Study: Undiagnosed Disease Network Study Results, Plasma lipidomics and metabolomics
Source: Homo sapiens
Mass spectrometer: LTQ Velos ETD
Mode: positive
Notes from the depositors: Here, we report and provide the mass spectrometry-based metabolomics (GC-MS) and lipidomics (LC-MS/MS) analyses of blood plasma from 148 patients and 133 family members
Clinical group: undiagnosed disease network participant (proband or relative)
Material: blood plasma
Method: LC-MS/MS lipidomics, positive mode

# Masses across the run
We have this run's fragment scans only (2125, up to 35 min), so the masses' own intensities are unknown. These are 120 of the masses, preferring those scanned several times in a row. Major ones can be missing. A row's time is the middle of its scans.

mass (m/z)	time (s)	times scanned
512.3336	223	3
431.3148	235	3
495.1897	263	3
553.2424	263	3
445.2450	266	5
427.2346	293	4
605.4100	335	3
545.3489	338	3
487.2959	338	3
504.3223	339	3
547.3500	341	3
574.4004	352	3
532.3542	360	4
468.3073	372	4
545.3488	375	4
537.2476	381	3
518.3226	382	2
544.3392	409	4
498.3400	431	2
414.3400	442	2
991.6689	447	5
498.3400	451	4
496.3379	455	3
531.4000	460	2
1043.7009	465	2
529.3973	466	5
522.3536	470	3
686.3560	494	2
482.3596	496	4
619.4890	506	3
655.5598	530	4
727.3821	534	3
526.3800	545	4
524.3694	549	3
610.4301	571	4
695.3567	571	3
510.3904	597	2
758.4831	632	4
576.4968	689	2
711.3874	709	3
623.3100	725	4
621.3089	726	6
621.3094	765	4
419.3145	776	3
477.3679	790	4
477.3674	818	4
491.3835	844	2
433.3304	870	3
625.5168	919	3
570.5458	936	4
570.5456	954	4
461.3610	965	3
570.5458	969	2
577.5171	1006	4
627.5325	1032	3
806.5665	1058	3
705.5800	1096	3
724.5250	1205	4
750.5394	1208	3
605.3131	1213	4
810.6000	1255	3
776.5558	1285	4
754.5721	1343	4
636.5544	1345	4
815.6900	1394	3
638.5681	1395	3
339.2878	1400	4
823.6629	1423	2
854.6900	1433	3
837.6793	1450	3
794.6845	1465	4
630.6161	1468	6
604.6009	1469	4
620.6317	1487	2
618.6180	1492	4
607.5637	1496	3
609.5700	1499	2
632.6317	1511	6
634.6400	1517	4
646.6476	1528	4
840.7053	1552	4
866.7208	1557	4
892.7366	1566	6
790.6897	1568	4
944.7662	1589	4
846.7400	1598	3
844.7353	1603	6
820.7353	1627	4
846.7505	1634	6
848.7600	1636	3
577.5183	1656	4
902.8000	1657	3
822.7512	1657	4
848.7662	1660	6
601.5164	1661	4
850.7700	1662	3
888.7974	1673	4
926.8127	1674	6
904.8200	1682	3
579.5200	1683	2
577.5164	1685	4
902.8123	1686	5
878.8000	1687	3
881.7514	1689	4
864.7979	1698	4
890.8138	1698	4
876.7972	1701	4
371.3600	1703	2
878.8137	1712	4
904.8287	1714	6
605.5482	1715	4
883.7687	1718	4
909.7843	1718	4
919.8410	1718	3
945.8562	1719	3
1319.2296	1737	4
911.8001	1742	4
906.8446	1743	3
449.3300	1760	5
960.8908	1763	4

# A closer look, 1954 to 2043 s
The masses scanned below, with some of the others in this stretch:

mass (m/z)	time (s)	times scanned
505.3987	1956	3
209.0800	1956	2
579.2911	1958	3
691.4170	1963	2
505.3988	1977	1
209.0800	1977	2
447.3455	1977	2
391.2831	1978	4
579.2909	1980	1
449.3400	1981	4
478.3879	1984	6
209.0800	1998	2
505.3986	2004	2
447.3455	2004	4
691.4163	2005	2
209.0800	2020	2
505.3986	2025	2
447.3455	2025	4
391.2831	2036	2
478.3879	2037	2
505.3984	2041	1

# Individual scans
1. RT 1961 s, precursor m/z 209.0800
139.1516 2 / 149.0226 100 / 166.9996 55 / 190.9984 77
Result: C11H13O4+; most likely C11H12O4 as [M+H]+. No structure assigned. Much of the strong signal is not assigned to this ion.

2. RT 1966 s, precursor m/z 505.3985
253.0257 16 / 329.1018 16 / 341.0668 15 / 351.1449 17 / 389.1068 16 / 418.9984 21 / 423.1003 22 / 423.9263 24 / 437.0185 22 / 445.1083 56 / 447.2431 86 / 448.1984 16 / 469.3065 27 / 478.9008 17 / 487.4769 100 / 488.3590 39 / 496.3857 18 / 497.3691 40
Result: Tentative composition C30H53N2O4+. A better scan would help confirm this.

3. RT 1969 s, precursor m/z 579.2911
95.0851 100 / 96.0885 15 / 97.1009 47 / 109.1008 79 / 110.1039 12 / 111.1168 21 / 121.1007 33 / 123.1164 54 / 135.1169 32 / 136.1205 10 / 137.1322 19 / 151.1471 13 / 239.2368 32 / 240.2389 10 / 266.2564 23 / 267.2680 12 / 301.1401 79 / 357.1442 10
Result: Tentative composition C32H44NaO8+. This ion alone may not settle the call. Estimated probability 0.56.
Fragment ions: 357.1442 = C22H22NaO3+; 301.1401 = C16H22NaO4+; 267.2680 = C18H35O+; 239.2368 = C16H31O+; 151.1471 = C11H19+; 137.1322 = C10H17+; 135.1169 = C10H15+; 123.1164 = C9H15+; 121.1007 = C9H13+; 111.1168 = C8H15+; 109.1008 = C8H13+; 97.1009 = C7H13+; 95.0851 = C7H11+

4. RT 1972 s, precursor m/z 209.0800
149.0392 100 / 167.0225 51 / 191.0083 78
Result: Tentative composition C11H13O4+. A better scan would help confirm this. Much of the strong signal is not assigned to this ion.

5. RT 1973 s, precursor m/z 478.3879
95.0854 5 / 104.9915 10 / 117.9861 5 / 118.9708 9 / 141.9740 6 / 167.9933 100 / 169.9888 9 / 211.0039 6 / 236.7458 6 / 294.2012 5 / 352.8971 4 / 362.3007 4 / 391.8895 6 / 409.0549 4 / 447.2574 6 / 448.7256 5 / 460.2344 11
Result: Tentative composition C29H52NO4+. A better scan would help confirm this.

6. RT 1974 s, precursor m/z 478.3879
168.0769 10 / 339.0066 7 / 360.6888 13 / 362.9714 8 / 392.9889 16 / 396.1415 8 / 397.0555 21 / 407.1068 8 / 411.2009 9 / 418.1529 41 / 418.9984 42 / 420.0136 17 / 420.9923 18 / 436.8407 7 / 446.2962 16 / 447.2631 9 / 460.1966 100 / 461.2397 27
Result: Tentative composition C29H52NO4+. A better scan would help confirm this. Much of the strong signal is not assigned to this ion.

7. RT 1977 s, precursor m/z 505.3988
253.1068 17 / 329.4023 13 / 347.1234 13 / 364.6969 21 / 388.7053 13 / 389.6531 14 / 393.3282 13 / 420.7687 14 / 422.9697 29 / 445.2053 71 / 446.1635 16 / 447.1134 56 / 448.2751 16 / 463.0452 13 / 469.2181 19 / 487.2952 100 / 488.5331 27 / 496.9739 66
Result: Tentative composition C30H53N2O4+. A better scan would help confirm this.

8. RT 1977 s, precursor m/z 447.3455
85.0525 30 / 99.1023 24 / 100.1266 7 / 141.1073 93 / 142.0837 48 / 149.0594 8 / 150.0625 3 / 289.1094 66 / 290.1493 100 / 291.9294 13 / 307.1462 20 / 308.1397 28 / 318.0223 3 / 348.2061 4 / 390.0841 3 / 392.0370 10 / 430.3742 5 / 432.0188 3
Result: Tentative composition C28H47O4+. Much of the strong signal is not assigned to this ion.

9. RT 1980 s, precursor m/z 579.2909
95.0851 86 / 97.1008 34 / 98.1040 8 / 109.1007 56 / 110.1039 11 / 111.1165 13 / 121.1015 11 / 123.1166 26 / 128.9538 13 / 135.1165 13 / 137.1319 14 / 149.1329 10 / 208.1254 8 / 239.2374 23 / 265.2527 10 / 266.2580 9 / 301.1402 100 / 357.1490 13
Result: Tentative composition C32H44NaO8+. This ion alone may not settle the call. Estimated probability 0.65.
Fragment ions: 301.1402 = C16H22NaO4+; 265.2527 = C18H33O+; 149.1329 = C11H17+; 137.1319 = C10H17+; 135.1165 = C10H15+; 123.1166 = C9H15+; 121.1015 = C9H13+; 111.1165 = C8H15+; 109.1007 = C8H13+; 97.1008 = C7H13+; 95.0851 = C7H11+

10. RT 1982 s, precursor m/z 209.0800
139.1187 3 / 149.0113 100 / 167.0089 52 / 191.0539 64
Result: Tentative composition C11H13O4+. Much of the strong signal is not assigned to this ion.

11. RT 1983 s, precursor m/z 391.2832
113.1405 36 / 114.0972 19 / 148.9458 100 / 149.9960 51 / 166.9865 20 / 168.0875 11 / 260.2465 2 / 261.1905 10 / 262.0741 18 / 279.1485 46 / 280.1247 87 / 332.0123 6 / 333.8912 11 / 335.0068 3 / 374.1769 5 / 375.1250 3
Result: Tentative composition C24H39O4+. A better scan would help confirm this. Much of the strong signal is not assigned to this ion.

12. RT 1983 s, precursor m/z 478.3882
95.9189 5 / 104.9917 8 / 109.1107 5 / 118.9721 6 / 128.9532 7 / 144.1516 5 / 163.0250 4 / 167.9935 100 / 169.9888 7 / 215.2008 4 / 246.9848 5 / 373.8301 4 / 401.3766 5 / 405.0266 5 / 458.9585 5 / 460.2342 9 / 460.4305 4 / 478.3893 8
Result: Tentative composition C29H52NO4+. A better scan would help confirm this.

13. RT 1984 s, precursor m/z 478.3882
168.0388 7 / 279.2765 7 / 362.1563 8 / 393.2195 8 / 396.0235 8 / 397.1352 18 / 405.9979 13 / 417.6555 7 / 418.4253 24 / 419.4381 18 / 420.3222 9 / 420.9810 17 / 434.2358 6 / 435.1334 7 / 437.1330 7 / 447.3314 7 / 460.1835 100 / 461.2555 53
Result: Tentative composition C29H52NO4+. A better scan would help confirm this. Much of the strong signal is not assigned to this ion.

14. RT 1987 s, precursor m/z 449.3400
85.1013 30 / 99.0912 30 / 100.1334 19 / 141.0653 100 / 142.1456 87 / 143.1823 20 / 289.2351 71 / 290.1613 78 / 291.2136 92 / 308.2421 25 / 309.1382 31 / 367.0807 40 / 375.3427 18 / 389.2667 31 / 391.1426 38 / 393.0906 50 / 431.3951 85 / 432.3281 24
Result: Low-mass fragments fit 141.0653 C6H9N2O2+, 99.0912 C5H11N2+, 85.1013 C6H13+. Formula: undetermined. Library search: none.

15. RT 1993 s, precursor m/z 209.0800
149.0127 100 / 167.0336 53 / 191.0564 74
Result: Composition C11H13O4+; not identified further. A better scan would help confirm this. Much of the strong signal is not assigned to this ion.

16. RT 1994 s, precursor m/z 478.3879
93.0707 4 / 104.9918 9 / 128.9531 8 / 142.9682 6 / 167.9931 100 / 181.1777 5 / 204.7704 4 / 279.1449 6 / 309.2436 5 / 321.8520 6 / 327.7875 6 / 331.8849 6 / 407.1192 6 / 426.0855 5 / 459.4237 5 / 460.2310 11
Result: Tentative composition C29H52NO4+. A better scan would help confirm this.

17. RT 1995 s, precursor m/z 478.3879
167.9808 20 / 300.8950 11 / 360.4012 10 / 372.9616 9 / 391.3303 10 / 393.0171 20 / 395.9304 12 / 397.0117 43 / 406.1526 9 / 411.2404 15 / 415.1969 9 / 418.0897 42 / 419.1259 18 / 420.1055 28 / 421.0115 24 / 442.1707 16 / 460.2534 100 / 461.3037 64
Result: Tentative composition C29H52NO4+. A better scan would help confirm this. Much of the strong signal is not assigned to this ion.

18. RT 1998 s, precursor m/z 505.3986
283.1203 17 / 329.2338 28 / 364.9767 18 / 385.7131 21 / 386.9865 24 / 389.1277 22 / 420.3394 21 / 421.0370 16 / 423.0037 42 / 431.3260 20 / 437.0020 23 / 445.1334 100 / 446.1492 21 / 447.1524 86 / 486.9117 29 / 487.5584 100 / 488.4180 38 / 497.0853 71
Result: Tentative composition C30H53N2O4+. A better scan would help confirm this.

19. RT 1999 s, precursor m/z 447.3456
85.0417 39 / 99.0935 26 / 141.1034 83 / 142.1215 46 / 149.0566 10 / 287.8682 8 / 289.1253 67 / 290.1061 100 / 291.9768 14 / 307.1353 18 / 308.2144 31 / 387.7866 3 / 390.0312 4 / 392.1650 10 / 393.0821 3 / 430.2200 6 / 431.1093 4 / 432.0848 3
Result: Tentative composition C28H47O4+. A better scan would help confirm this. Much of the strong signal is not assigned to this ion.

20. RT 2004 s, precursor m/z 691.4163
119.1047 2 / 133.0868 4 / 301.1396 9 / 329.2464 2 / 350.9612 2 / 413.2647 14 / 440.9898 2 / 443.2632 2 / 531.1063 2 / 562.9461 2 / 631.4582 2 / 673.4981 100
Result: Tentative composition C40H60NaO8+. A better scan would help confirm this. Much of the strong signal is not assigned to this ion.

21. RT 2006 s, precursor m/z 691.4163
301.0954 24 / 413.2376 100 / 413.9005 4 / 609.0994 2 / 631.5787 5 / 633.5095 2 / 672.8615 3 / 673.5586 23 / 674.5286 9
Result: Tentative composition C40H60NaO8+. A better scan would help confirm this. Much of the strong signal is not assigned to this ion.

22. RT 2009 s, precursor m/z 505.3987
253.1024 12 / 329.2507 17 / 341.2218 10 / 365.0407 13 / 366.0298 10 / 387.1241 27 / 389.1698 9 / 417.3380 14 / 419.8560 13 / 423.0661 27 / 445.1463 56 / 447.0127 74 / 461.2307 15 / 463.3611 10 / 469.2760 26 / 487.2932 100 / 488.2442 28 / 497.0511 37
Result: Tentative composition C30H53N2O4+. A better scan would help confirm this. Much of the strong signal is not assigned to this ion.

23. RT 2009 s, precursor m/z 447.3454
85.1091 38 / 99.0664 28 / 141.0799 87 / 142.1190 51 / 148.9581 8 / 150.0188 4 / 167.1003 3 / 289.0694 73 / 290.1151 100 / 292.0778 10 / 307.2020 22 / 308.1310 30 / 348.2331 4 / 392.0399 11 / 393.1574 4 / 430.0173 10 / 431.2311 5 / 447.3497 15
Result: Composition C28H47O4+; not identified further. A better scan would help confirm this. Much of the strong signal is not assigned to this ion.

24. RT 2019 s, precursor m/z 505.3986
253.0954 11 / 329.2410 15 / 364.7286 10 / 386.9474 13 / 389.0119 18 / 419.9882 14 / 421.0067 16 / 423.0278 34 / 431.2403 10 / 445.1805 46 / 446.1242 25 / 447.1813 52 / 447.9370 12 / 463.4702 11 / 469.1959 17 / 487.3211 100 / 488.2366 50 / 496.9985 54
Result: Tentative composition C30H53N2O4+. A better scan would help confirm this. Much of the strong signal is not assigned to this ion.

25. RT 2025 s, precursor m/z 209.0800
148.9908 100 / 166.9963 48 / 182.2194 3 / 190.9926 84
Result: Tentative composition C11H13O4+. A better scan would help confirm this. Much of the strong signal is not assigned to this ion.

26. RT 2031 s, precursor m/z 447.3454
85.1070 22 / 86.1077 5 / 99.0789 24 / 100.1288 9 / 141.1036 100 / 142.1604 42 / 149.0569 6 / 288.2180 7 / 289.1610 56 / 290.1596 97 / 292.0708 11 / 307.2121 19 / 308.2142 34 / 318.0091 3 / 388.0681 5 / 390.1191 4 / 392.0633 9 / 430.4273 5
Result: Tentative composition C28H47O4+. A better scan would help confirm this. Much of the strong signal is not assigned to this ion.

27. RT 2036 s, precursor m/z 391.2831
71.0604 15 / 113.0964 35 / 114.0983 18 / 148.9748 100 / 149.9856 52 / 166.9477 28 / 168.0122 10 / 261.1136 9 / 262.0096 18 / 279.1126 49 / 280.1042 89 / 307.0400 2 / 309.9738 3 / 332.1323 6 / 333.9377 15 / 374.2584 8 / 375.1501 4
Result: Tentative composition C24H39O4+. A better scan would help confirm this. Much of the strong signal is not assigned to this ion.

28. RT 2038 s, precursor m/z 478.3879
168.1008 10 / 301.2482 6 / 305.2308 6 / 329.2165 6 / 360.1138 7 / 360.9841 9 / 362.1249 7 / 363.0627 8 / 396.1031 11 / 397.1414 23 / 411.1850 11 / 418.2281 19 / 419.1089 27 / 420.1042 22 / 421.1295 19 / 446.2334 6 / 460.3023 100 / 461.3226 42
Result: Tentative composition C29H52NO4+. A better scan would help confirm this. Much of the strong signal is not assigned to this ion.

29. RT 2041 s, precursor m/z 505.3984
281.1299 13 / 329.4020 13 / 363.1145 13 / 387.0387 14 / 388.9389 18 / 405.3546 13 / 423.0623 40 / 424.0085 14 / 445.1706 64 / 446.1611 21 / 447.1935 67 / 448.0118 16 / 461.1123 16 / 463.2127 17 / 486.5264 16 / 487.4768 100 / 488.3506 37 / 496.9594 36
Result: Tentative composition C30H53N2O4+. A better scan would help confirm this.

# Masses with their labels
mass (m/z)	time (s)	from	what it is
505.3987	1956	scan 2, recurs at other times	tentatively C30H53N2O4+ (perhaps background, or a peak's tail)
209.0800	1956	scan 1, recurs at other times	probably C11H12O4 [M+H]+ (the spectrum may be mixed) (perhaps background, or a peak's tail)
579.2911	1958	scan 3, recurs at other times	tentatively C32H44NaO8+ (perhaps background, or a peak's tail)
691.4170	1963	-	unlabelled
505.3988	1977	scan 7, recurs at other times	tentatively C30H53N2O4+ (perhaps background, or a peak's tail)
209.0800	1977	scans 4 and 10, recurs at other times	tentatively C11H13O4+ (the spectrum may be mixed) (perhaps background, or a peak's tail)
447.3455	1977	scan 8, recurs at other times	tentatively C28H47O4+ (the spectrum may be mixed) (perhaps background, or a peak's tail)
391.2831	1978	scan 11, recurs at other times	tentatively C24H39O4+ (the spectrum may be mixed) (perhaps background, or a peak's tail)
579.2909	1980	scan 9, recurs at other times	tentatively C32H44NaO8+ (perhaps background, or a peak's tail)
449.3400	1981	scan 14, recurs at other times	unlabelled (perhaps background, or a peak's tail)
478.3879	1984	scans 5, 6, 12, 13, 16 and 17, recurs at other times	tentatively C29H52NO4+ (perhaps background, or a peak's tail)
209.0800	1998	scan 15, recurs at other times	probably C11H13O4+ (the spectrum may be mixed) (perhaps background, or a peak's tail)
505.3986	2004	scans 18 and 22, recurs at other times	tentatively C30H53N2O4+ (perhaps background, or a peak's tail)
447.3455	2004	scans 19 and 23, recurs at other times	tentatively C28H47O4+ (the spectrum may be mixed) (perhaps background, or a peak's tail)
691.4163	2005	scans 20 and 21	tentatively C40H60NaO8+ (the spectrum may be mixed)
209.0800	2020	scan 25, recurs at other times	tentatively C11H13O4+ (the spectrum may be mixed) (perhaps background, or a peak's tail)
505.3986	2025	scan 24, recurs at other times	tentatively C30H53N2O4+ (the spectrum may be mixed) (perhaps background, or a peak's tail)
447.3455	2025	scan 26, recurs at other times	tentatively C28H47O4+ (the spectrum may be mixed) (perhaps background, or a peak's tail)
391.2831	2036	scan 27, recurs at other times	tentatively C24H39O4+ (the spectrum may be mixed) (perhaps background, or a peak's tail)
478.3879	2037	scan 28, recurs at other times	tentatively C29H52NO4+ (the spectrum may be mixed) (perhaps background, or a peak's tail)
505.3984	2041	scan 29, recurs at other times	tentatively C30H53N2O4+ (perhaps background, or a peak's tail)